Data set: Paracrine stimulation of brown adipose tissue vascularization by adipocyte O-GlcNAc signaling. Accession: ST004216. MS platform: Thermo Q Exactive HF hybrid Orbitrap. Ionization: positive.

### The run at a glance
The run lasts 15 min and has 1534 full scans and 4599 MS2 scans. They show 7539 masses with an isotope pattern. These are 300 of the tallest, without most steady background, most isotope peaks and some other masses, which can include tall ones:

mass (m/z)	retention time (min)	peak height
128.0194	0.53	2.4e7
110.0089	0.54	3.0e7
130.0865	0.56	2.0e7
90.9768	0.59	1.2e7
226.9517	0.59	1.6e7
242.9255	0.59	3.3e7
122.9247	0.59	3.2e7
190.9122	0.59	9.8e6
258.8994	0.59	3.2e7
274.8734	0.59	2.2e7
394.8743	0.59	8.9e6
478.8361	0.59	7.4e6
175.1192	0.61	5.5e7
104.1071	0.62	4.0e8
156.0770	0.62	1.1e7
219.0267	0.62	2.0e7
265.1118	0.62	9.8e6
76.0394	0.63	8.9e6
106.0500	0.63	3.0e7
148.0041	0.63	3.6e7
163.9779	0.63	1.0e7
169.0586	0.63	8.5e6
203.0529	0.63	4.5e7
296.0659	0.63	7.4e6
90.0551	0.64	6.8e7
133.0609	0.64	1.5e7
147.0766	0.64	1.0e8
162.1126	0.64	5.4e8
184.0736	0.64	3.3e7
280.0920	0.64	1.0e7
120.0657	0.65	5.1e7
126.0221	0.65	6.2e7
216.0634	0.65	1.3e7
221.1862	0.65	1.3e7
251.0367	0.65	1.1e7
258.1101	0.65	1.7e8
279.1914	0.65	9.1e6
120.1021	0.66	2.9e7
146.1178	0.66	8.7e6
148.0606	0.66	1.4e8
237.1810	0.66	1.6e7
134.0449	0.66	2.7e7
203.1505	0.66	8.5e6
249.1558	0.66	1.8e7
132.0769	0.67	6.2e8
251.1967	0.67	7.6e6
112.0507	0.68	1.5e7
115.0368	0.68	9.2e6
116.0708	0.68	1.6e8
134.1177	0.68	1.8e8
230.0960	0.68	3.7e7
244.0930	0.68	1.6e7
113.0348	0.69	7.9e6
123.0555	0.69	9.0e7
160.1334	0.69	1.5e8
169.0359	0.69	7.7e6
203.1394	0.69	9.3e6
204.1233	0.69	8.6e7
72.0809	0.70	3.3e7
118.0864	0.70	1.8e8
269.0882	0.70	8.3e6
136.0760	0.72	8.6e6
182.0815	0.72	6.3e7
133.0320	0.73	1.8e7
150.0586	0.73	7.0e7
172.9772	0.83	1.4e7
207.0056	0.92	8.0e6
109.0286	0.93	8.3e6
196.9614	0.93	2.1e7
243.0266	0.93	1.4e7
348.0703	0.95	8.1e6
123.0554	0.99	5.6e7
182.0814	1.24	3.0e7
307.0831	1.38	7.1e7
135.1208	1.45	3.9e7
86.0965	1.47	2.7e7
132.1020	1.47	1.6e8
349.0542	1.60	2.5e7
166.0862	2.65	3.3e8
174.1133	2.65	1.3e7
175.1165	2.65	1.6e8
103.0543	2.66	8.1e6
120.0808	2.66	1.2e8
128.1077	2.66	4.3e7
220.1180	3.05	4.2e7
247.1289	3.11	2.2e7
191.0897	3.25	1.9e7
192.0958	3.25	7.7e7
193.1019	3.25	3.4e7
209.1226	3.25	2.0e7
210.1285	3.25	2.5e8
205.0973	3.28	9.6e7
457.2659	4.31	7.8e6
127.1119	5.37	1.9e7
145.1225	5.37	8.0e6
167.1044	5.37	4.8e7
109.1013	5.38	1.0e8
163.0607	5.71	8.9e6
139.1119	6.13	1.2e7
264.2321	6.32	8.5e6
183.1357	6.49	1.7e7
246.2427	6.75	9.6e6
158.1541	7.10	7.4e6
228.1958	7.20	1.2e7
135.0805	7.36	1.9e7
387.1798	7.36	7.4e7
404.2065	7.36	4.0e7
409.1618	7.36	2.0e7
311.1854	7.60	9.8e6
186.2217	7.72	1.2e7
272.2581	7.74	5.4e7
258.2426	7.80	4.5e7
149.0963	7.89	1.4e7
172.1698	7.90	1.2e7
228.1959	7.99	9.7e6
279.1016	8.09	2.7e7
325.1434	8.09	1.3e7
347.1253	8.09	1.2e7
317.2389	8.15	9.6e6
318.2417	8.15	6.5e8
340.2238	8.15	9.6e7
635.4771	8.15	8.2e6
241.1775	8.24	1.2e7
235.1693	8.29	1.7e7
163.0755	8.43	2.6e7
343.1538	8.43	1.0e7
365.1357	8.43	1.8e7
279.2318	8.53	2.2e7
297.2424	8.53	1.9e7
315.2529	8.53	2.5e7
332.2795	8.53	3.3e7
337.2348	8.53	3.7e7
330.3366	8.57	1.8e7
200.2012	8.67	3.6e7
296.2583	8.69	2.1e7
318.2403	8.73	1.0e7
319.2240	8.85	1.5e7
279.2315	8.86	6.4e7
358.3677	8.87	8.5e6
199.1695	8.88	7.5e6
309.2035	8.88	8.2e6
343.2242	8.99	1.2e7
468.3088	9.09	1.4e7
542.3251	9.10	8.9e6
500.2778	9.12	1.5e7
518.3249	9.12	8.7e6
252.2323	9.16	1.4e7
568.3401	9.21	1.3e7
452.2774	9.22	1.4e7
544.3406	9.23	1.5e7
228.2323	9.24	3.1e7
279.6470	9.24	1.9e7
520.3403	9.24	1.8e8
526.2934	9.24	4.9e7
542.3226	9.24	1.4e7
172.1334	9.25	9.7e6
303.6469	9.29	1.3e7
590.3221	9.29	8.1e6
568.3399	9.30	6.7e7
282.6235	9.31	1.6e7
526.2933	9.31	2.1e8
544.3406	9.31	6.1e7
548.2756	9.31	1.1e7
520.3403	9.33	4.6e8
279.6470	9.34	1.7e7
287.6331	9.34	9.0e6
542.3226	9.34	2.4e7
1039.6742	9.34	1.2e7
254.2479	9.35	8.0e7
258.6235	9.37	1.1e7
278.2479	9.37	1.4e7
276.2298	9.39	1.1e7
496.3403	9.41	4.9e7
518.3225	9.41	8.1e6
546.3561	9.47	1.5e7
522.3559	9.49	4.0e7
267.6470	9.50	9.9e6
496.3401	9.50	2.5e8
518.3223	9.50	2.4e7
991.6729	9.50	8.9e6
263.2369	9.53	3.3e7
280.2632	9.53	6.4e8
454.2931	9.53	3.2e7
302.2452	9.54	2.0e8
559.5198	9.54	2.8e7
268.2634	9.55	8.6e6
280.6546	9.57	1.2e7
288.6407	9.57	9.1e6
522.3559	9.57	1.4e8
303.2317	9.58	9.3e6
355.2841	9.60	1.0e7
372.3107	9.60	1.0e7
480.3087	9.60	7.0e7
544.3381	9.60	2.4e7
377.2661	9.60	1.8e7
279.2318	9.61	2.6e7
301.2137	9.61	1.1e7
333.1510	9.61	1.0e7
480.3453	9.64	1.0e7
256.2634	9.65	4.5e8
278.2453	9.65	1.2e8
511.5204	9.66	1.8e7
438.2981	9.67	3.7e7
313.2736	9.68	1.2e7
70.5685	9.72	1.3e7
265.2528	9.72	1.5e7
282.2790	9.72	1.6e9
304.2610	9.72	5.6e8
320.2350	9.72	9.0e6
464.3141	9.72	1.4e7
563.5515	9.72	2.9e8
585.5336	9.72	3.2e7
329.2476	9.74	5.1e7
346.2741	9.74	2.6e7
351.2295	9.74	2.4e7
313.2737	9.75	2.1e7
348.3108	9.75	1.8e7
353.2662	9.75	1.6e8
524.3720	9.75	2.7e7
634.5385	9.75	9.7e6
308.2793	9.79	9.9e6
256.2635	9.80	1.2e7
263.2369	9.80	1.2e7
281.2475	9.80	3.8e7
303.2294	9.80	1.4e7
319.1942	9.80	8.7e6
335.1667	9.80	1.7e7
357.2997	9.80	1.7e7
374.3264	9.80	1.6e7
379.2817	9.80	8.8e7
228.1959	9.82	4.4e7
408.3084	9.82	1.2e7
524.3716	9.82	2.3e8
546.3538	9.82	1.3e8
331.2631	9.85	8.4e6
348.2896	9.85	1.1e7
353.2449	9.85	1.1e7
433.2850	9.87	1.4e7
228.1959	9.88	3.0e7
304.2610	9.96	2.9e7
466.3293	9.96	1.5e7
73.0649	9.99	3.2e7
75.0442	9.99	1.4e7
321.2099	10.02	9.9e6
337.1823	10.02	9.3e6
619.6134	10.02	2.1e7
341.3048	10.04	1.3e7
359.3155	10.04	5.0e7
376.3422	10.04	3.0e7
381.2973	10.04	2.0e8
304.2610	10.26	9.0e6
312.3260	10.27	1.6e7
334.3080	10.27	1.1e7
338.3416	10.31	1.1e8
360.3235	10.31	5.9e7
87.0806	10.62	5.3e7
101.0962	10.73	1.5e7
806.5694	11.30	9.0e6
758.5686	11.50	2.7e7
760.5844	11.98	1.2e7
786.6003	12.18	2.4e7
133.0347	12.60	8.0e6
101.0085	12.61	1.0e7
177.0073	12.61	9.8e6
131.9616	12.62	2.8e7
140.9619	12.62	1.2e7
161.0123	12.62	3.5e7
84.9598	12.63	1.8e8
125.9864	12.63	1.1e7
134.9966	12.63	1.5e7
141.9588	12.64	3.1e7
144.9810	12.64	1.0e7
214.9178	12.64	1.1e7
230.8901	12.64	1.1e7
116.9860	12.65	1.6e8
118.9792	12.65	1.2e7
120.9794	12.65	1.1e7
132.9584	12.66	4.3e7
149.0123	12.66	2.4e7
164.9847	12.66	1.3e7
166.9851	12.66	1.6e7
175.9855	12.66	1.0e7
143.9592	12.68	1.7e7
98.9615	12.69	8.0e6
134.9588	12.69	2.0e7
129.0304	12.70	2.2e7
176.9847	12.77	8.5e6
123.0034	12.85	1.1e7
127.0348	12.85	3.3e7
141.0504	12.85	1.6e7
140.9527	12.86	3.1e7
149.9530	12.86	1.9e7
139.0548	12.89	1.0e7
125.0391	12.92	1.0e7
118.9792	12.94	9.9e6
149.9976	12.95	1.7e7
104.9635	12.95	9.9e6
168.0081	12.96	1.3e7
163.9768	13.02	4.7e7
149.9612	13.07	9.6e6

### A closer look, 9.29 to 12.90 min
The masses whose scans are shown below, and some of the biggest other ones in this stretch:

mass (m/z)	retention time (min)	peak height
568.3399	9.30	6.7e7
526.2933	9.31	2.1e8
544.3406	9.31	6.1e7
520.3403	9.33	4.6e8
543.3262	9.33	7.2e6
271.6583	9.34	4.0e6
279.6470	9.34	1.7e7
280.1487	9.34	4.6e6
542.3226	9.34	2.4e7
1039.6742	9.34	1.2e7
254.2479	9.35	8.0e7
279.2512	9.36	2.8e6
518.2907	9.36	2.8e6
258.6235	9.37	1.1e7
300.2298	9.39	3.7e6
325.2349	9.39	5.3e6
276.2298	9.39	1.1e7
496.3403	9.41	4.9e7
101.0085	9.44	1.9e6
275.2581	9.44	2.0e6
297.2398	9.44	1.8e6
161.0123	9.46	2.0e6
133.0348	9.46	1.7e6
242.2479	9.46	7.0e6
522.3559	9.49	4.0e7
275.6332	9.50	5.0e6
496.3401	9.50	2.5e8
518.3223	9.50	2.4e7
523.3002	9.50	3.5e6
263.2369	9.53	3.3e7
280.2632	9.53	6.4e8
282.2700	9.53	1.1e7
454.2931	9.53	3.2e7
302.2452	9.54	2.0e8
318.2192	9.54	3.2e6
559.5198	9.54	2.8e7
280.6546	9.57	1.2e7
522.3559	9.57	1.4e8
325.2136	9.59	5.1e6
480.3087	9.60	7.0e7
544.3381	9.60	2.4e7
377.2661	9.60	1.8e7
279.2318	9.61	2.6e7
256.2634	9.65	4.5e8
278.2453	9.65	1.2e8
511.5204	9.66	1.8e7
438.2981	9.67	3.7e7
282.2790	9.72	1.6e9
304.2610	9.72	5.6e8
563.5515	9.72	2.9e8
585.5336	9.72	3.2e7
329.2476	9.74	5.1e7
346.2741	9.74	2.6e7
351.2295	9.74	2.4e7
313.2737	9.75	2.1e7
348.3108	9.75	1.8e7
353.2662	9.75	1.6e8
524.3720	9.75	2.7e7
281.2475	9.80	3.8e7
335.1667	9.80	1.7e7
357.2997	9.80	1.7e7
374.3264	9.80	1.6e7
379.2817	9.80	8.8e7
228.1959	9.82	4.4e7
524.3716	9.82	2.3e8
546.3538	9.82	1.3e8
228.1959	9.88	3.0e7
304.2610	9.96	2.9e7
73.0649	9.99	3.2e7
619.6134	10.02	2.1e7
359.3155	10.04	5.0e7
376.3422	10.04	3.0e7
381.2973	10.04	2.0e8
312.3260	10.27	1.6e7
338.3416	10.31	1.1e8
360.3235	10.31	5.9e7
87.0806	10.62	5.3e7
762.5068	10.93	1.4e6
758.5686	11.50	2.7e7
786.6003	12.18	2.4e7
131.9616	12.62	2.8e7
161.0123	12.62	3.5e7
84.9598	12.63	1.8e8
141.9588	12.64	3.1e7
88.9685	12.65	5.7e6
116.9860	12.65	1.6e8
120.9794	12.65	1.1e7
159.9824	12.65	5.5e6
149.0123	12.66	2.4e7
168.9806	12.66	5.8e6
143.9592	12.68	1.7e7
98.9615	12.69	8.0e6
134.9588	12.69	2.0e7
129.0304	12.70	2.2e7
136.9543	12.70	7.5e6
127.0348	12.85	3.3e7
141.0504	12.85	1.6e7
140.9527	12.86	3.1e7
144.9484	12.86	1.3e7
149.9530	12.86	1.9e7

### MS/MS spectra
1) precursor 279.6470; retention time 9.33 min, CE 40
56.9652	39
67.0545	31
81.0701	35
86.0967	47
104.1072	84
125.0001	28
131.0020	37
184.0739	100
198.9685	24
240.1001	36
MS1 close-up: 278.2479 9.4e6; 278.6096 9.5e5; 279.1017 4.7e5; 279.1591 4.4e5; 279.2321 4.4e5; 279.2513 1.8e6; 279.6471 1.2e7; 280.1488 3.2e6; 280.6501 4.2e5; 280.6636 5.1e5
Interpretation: Likely multiply charged ion. This ion alone may not settle the call. Estimated probability 0.90.

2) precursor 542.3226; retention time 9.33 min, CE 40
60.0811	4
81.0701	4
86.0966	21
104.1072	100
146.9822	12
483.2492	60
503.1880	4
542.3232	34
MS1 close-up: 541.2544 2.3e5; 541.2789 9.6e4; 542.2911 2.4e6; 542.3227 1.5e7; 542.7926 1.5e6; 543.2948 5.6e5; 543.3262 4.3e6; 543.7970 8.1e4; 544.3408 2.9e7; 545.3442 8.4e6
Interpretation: C26H50NNaO7P+; most likely C26H50NO7P as [M+Na]+. No structure assigned. Estimated probability 0.96. Likely class: Glycerophospholipids.
Peak formulas, by exact mass: 60.0811 C3H10N+; 81.0701 C6H9+; 86.0966 C5H12N+; 104.1072 C5H14NO+; 146.9822 C2H5NaO4P+; 483.2492 C23H41NaO7P+ (loss of C3H9N); 542.3232 C26H50NNaO7P+ precursor

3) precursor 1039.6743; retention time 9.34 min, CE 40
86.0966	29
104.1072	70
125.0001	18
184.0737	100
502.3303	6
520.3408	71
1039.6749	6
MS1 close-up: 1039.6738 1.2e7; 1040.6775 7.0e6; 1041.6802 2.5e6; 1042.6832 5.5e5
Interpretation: Comes out with scan 2, and together they fit one molecule, C26H50NO7P, as [M+Na]+ there and [2M+H]+ here. The ion is then C52H101N2O14P2+.
Peak formulas, by exact mass: 86.0966 C5H12N+; 104.1072 C5H14NO+; 125.0001 C2H6O4P+; 184.0737 C5H15NO4P+; 1039.6749 C52H101N2O14P2+ precursor

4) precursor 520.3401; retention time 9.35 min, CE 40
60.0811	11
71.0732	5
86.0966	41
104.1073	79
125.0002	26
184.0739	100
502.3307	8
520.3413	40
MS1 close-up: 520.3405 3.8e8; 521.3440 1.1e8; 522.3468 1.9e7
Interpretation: Elutes with scan 2, and the two masses fit one molecule, C26H50NO7P, as [M+Na]+ there and [M+H]+ here. [M+H]+ of LPC 18:2, C26H50NO7P (rule-based lipid annotation). The chain is known only by its carbons and double bonds.
Peak formulas, by exact mass: 60.0811 C3H10N+; 86.0966 C5H12N+; 104.1073 C5H14NO+; 125.0002 C2H6O4P+; 184.0739 C5H15NO4P+; 502.3307 C26H49NO6P+ (loss of H2O); 520.3413 C26H51NO7P+ precursor

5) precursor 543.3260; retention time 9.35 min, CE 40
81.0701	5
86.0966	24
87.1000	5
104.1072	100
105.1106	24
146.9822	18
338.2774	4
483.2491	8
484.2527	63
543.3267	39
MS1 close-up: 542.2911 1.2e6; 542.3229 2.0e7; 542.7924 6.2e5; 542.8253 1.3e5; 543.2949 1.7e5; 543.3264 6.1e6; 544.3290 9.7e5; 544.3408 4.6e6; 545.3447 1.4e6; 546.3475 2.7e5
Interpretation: Probably LPC 18:2, C26H50NO7P, as [M+Na]+. What was isolated is the M+1 isotope of that ion. Estimated probability 0.87.

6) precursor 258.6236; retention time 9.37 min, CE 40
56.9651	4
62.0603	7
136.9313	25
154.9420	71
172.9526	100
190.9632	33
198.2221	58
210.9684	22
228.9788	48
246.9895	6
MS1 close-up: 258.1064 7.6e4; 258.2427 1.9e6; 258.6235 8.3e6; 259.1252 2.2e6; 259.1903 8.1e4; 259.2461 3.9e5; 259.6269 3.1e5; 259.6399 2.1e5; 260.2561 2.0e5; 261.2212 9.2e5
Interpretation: Likely multiply charged ion. This ion alone may not settle the call. Estimated probability 0.90.

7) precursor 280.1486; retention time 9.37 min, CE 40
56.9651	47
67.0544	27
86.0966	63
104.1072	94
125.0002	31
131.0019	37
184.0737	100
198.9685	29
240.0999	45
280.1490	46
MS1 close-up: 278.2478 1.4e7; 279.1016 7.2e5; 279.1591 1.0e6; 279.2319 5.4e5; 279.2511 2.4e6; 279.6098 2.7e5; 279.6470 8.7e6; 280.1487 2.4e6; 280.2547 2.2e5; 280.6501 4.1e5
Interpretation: Not annotated. The spectrum may be mixed.

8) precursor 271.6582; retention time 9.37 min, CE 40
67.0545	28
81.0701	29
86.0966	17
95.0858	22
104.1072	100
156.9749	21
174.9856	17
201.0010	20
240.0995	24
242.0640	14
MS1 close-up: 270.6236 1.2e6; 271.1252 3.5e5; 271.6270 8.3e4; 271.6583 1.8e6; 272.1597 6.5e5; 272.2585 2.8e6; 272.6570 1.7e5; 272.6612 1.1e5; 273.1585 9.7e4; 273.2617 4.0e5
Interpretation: Not annotated. The spectrum may be mixed.

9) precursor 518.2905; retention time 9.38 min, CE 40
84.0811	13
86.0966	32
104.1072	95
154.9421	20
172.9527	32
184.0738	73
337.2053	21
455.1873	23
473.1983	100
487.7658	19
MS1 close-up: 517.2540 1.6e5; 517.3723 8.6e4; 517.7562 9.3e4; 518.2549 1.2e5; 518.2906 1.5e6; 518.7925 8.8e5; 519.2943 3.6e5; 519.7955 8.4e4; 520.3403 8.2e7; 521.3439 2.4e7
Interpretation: Unknown.

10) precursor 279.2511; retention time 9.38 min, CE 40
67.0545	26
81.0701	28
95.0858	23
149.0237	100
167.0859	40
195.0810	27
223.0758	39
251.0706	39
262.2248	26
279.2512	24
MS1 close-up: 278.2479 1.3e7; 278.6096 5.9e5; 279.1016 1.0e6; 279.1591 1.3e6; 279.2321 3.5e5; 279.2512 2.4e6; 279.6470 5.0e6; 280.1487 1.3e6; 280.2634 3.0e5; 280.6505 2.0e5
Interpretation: Composition C18H32NO+; not identified further. What was isolated is the M+1 isotope of that ion. The spectrum may be mixed.

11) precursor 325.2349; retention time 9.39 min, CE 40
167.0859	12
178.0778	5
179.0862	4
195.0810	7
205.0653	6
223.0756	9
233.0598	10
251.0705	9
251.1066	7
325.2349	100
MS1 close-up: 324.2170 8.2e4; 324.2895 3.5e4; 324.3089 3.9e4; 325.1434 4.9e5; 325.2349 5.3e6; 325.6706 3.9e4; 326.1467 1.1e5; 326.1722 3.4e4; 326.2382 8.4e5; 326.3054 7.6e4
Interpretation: Composition C17H34NaO4+; not identified further. This ion alone may not settle the call.

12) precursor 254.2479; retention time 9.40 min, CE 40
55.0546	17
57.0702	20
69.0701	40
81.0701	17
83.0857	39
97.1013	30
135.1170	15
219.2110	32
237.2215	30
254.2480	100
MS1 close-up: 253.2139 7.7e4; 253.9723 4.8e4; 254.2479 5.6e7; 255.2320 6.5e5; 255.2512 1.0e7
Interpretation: C16H32NO+; most likely C16H31NO as [M+H]+. No structure assigned. Estimated probability 0.75.
Peak formulas, by exact mass: 55.0546 C4H7+; 57.0702 C4H9+; 69.0701 C5H9+; 81.0701 C6H9+; 83.0857 C6H11+; 97.1013 C7H13+; 135.1170 C10H15+; 219.2110 C16H27+ (loss of H2O + NH3); 237.2215 C16H29O+ (loss of NH3); 254.2480 C16H32NO+ precursor

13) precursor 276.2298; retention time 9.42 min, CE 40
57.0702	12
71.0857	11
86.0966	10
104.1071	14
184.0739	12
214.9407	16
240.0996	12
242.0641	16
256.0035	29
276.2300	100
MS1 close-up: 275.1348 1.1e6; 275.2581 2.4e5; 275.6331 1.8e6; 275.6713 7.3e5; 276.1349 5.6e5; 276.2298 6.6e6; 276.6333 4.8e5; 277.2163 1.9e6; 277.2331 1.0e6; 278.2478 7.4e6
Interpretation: Unassigned.

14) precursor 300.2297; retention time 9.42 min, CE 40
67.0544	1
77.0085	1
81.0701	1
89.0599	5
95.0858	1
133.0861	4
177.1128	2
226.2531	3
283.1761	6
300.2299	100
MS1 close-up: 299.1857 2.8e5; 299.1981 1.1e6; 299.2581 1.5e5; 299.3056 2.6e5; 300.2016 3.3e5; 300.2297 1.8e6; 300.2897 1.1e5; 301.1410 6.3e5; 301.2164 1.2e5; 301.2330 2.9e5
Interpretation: Composition C18H31NNaO+; not identified further. This ion alone may not settle the call.

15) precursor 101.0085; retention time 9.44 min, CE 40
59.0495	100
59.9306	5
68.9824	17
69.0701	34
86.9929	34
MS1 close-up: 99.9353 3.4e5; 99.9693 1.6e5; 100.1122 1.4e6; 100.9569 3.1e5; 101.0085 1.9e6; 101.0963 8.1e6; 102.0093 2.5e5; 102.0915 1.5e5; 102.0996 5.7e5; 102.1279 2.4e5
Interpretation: Not annotated. The spectrum may be mixed.

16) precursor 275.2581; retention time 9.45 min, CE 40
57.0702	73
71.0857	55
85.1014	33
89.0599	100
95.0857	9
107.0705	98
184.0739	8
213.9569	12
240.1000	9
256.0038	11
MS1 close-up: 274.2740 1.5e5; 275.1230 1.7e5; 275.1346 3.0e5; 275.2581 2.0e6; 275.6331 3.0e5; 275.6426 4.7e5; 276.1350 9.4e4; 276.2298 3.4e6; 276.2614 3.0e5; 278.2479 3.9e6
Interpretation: Likely 2-(2-dodecoxyethoxy)ethanol, CCCCCCCCCCCCOCCOCCO or a close isomer (C16H34O3, [M+H]+). Estimated probability 0.74. Likely class: Organooxygen compounds.
Peak formulas, by exact mass: 57.0702 C4H9+; 71.0857 C5H11+; 85.1014 C6H13+; 95.0857 C7H11+; 107.0705 C4H11O3+

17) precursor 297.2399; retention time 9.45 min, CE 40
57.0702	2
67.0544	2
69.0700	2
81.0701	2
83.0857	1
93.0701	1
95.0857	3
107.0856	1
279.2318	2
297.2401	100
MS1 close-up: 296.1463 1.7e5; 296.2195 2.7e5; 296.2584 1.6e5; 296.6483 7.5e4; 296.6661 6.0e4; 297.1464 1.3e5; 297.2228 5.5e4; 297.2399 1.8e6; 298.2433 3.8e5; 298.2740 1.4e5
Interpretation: Comes out with scan 16, and the two masses fit one molecule, C16H34O3, as [M+H]+ there and [M+Na]+ here. From this scan alone: Unknown.

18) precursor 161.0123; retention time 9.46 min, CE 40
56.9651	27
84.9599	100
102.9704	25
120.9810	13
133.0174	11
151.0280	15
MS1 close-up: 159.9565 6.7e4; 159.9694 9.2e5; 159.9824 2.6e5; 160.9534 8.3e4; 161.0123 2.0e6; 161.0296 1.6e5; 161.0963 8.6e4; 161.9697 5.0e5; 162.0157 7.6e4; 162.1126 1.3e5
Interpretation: Reads as calcium adduct ion (CaC4H9O4+). Estimated probability 0.79.

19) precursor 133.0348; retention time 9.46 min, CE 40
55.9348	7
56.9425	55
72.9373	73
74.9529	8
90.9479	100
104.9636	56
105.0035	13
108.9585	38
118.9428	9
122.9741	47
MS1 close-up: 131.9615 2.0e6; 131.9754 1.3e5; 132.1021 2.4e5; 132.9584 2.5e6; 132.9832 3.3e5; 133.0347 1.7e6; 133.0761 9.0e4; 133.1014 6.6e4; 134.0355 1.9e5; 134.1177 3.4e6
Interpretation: Likely inorganic or metal-containing ion. Estimated probability 0.80. The spectrum may be mixed.

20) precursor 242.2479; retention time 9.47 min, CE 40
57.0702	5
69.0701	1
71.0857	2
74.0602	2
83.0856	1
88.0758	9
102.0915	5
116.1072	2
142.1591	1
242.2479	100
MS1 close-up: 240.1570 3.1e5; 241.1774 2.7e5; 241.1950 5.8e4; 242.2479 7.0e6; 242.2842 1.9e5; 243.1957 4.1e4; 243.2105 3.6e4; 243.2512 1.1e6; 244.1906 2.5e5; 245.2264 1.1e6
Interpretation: Tentatively Pentadecanamide, CCCCCCCCCCCCCCC(N)=O or a related isomer (C15H31NO, [M+H]+). Estimated probability 0.53.
Peak formulas, by exact mass: 57.0702 C4H9+; 69.0701 C5H9+; 71.0857 C5H11+; 74.0602 C3H8NO+; 83.0856 C6H11+; 88.0758 C4H10NO+; 102.0915 C5H12NO+; 116.1072 C6H14NO+; 142.1591 C9H20N+; 242.2479 C15H32NO+ precursor
Chance of each structure for C15H31NO [M+H]+: Pentadecanamide, CCCCCCCCCCCCCCC(N)=O (0.29); something else (0.71)

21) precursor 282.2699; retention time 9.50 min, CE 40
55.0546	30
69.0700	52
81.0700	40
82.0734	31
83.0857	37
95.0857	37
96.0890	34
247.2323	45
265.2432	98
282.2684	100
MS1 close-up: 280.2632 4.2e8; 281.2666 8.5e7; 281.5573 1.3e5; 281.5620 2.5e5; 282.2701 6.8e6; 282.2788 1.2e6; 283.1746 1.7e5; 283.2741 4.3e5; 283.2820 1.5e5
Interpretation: Tentative composition C18H34NO+. What was isolated is the M+2 isotope of that ion.

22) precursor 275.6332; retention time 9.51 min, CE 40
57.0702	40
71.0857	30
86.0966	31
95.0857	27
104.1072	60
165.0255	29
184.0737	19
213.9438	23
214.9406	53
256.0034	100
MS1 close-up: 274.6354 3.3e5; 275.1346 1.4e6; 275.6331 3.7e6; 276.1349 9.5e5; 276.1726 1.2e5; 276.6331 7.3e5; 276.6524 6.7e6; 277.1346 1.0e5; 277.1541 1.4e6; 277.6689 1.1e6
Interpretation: No confident match or formula.

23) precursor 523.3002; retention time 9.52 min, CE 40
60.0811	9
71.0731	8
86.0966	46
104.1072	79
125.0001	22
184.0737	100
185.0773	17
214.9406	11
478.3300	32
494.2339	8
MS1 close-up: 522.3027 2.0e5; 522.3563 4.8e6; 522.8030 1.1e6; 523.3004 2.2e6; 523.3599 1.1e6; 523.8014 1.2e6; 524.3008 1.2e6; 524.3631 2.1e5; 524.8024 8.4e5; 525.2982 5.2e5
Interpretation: No annotation. The spectrum may be mixed.

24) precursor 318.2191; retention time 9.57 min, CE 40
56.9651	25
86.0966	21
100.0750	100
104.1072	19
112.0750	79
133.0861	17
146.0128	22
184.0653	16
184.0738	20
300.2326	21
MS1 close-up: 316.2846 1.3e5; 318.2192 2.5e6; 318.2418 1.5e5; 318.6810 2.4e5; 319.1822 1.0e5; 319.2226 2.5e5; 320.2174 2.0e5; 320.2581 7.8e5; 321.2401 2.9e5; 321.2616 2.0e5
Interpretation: Tentatively the lipid FA 18:2 amide (C18H33NO, [M+K]+). This ion alone may not settle the call. Estimated probability 0.62.
Peak formulas, by exact mass: 86.0966 C5H12N+; 100.0750 C5H10NO+; 104.1072 C5H14NO+; 112.0750 C6H10NO+; 146.0128 C7H7KO+•

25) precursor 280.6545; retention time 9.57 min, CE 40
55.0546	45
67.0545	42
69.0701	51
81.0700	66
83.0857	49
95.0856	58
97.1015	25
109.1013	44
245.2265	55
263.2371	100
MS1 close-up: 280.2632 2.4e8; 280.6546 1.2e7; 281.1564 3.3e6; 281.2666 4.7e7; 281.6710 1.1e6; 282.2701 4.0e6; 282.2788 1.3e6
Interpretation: Likely multiply charged ion. This ion alone may not settle the call. Estimated probability 0.90. The spectrum may be mixed.

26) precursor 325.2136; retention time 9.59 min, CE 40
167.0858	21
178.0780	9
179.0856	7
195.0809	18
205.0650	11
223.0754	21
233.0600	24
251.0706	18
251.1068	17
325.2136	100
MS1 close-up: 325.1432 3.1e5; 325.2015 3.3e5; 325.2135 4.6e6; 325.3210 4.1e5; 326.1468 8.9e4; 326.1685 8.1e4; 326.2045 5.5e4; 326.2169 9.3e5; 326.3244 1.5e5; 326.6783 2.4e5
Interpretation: Unassigned.

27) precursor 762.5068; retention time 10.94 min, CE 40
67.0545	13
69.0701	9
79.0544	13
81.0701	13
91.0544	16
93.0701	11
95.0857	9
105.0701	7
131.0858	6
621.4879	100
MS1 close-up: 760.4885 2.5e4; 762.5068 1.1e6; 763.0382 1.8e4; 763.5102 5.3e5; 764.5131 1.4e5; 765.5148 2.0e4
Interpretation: Fragments are those of a phosphatidylethanolamine. Mass fits PE 38:7, C43H72NO8P, as [M+H]+.
Peak formulas, by exact mass: 67.0545 C5H7+; 69.0701 C5H9+; 79.0544 C6H7+; 81.0701 C6H9+; 91.0544 C7H7+; 93.0701 C7H9+; 95.0857 C7H11+; 105.0701 C8H9+; 131.0858 C10H11+; 621.4879 C41H65O4+

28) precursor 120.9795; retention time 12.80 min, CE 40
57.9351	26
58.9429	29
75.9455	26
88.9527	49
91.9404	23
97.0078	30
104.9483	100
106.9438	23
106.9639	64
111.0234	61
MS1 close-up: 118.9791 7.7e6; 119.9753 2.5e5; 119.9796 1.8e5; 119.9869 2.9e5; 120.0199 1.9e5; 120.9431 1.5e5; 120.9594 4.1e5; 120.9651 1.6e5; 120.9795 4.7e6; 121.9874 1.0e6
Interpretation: Likely inorganic or metal-containing ion. Estimated probability 0.80.

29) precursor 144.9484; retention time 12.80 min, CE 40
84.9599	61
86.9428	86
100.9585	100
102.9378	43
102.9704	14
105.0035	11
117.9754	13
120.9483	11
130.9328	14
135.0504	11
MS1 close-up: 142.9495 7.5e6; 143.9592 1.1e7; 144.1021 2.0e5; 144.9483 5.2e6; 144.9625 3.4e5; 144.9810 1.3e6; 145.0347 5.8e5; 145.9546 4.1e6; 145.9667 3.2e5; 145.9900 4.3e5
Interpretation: Likely inorganic or metal-containing ion. Estimated probability 0.80.

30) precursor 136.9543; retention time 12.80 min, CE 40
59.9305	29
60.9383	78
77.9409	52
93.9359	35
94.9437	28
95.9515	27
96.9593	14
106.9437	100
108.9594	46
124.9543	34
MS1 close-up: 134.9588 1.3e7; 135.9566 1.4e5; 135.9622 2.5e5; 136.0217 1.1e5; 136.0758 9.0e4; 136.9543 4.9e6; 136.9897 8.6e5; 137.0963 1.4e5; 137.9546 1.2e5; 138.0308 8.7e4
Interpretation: Likely inorganic or metal-containing ion. Estimated probability 0.80.

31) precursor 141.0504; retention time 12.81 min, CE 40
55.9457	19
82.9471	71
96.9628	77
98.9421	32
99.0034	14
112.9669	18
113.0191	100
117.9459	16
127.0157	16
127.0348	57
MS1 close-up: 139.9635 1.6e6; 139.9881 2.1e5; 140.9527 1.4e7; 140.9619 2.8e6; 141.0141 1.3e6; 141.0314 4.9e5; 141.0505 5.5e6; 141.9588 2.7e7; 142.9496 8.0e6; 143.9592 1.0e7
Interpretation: Losses from the precursor: C2H4 to 113.0191. The spectrum may be mixed.

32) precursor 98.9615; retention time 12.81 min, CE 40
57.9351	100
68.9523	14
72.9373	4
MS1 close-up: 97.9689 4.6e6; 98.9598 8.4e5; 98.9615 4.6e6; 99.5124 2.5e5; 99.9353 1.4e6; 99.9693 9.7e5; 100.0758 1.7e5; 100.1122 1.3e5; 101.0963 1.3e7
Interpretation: Likely inorganic or metal-containing ion. Estimated probability 0.80.

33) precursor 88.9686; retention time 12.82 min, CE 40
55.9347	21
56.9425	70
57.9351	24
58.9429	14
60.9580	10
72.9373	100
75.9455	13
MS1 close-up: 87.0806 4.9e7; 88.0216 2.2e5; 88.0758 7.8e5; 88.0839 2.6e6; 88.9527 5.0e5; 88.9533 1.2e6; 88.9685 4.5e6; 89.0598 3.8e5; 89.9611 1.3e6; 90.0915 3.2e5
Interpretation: Likely inorganic or metal-containing ion. Estimated probability 0.80.

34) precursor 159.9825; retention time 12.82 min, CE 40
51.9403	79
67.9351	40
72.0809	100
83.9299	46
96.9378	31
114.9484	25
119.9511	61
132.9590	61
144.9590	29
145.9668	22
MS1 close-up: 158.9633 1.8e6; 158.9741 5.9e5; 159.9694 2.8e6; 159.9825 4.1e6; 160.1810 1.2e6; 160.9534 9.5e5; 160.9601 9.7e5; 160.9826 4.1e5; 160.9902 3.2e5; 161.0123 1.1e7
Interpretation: Likely inorganic or metal-containing ion. Estimated probability 0.80. The spectrum may be mixed.

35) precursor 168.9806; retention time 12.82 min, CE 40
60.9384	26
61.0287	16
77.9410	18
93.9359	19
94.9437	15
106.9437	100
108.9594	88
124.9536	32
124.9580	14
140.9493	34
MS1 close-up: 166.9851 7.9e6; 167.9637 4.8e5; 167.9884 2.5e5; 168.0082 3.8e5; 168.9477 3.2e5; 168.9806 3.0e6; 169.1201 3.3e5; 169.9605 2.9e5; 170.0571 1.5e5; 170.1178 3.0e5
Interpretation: Likely inorganic or metal-containing ion. Estimated probability 0.80.

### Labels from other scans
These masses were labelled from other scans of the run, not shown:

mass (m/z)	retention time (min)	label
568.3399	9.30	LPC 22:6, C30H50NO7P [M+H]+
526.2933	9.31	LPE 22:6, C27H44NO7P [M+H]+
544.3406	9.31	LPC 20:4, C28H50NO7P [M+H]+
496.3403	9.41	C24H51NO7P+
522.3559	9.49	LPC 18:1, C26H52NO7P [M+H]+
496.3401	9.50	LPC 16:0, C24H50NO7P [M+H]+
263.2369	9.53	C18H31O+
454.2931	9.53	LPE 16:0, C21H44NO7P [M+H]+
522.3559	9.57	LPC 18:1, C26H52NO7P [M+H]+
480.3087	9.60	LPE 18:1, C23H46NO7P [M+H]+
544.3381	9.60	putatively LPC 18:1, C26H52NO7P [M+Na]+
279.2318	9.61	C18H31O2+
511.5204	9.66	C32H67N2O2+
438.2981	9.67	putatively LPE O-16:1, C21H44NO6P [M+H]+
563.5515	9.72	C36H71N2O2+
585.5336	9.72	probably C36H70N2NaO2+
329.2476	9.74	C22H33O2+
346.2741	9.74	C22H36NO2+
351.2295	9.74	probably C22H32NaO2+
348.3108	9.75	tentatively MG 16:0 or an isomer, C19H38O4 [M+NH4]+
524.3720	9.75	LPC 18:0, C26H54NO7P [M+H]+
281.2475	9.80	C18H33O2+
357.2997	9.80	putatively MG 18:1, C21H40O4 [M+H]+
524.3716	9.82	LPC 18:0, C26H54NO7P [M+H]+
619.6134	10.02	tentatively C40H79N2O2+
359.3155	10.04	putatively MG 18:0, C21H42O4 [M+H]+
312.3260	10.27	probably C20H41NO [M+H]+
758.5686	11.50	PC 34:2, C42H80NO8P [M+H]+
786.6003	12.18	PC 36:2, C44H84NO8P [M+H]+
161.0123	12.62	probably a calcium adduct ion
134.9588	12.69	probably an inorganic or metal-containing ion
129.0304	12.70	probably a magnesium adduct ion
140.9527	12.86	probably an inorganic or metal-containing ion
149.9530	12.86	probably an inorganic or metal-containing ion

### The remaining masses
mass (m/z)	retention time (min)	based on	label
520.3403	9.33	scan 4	LPC 18:2, C26H50NO7P [M+H]+
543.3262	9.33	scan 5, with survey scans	probably an isotope peak of 542.3226
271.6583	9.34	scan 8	not assigned
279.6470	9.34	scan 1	probably a multiply charged ion
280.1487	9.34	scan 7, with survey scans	probably an isotope peak of 279.6470
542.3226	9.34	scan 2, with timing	probably [M+Na]+ of the molecule that gives 520.3403 (LPC 18:2)
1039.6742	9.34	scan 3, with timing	probably [2M+H]+ of the molecule that gives 520.3403 (LPC 18:2)
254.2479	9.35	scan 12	probably C16H31NO [M+H]+
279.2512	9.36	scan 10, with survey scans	probably an isotope peak of 278.2479
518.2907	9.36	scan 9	not assigned
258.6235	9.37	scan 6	probably a multiply charged ion
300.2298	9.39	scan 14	probably C18H31NNaO+
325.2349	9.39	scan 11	probably C17H34NaO4+
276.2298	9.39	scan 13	not assigned
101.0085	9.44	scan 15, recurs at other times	not assigned (perhaps background, or a peak's tail)
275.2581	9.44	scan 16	likely 2-(2-dodecoxyethoxy)ethanol or an isomer, C16H34O3 [M+H]+, usually a lab contaminant
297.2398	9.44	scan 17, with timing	probably [M+Na]+ of the molecule that gives 275.2581 (likely 2-(2-dodecoxyethoxy)ethanol or an isomer), usually a lab contaminant
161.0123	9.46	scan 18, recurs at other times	probably a calcium adduct ion (perhaps background, or a peak's tail)
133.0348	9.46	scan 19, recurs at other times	probably an inorganic or metal-containing ion (perhaps background, or a peak's tail)
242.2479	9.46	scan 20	tentatively Pentadecanamide or an isomer, C15H31NO [M+H]+
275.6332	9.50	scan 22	not assigned
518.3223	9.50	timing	probably [M+Na]+ of the molecule that gives 496.3401 (LPC 16:0)
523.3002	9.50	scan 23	not assigned
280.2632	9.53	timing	probably [M+H]+ of the molecule that gives 318.2192 (tentatively FA 18:2 amide)
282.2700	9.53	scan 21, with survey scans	probably an isotope peak of 280.2632
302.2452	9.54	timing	probably [M+Na]+ of the molecule that gives 318.2192 (tentatively FA 18:2 amide)
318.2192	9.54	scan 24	tentatively FA 18:2 amide, C18H33NO [M+K]+
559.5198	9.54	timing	probably [2M+H]+ of the molecule that gives 318.2192 (tentatively FA 18:2 amide)
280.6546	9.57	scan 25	probably a multiply charged ion
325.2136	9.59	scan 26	not assigned
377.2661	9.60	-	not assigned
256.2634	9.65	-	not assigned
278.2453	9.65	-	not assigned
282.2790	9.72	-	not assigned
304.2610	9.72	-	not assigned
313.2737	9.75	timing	probably [M+H-H2O]+ of the molecule that gives 348.3108 (tentatively MG 16:0 or an isomer)
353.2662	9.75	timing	probably [M+Na]+ of the molecule that gives 348.3108 (tentatively MG 16:0 or an isomer)
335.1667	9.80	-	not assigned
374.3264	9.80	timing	probably [M+NH4]+ of the molecule that gives 357.2997 (putatively MG 18:1)
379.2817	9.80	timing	probably [M+Na]+ of the molecule that gives 357.2997 (putatively MG 18:1)
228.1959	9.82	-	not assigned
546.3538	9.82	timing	probably [M+Na]+ of the molecule that gives 524.3716 (LPC 18:0)
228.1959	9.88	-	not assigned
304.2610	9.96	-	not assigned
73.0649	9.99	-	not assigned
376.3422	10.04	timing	probably [M+NH4]+ of the molecule that gives 359.3155 (putatively MG 18:0)
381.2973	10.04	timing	probably [M+Na]+ of the molecule that gives 359.3155 (putatively MG 18:0)
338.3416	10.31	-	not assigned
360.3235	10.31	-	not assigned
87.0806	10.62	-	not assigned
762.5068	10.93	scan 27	PE 38:7, C43H72NO8P [M+H]+
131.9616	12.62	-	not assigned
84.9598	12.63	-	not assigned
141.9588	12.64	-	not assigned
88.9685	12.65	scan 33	probably an inorganic or metal-containing ion
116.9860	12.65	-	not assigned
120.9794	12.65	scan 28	probably an inorganic or metal-containing ion
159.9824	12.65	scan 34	probably an inorganic or metal-containing ion
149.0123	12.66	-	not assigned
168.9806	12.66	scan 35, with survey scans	probably an isotope peak of 166.9851
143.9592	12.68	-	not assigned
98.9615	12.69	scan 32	probably an inorganic or metal-containing ion
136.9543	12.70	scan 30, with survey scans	probably an isotope peak of 134.9588
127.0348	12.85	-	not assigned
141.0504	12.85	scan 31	not assigned
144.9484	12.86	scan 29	probably an inorganic or metal-containing ion

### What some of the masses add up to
- At 9.33 min, 3 masses probably come from one molecule, LPC 18:2 (C26H50NO7P): 520.3403 [M+H]+, 542.3226 [M+Na]+ and 1039.6742 [2M+H]+.
- At 9.44 min, 2 masses probably come from one molecule, likely 2-(2-dodecoxyethoxy)ethanol or an isomer (C16H34O3), usually a lab contaminant: 275.2581 [M+H]+ and 297.2398 [M+Na]+.
- At 9.50 min, 2 masses probably come from one molecule, LPC 16:0 (C24H50NO7P): 496.3401 [M+H]+ and 518.3223 [M+Na]+.
- At 9.54 min, 4 masses probably come from one molecule, tentatively FA 18:2 amide (C18H33NO): 318.2192 [M+K]+, 280.2632 [M+H]+, 302.2452 [M+Na]+ and 559.5198 [2M+H]+.
- At 9.75 min, 3 masses probably come from one molecule, tentatively MG 16:0 or an isomer (C19H38O4): 348.3108 [M+NH4]+, 353.2662 [M+Na]+ and 313.2737 [M+H-H2O]+.
- At 9.80 min, 3 masses probably come from one molecule, putatively MG 18:1 (C21H40O4): 357.2997 [M+H]+, 379.2817 [M+Na]+ and 374.3264 [M+NH4]+.
- At 9.82 min, 2 masses probably come from one molecule, LPC 18:0 (C26H54NO7P): 524.3716 [M+H]+ and 546.3538 [M+Na]+.
- At 10.04 min, 3 masses probably come from one molecule, putatively MG 18:0 (C21H42O4): 359.3155 [M+H]+, 381.2973 [M+Na]+ and 376.3422 [M+NH4]+.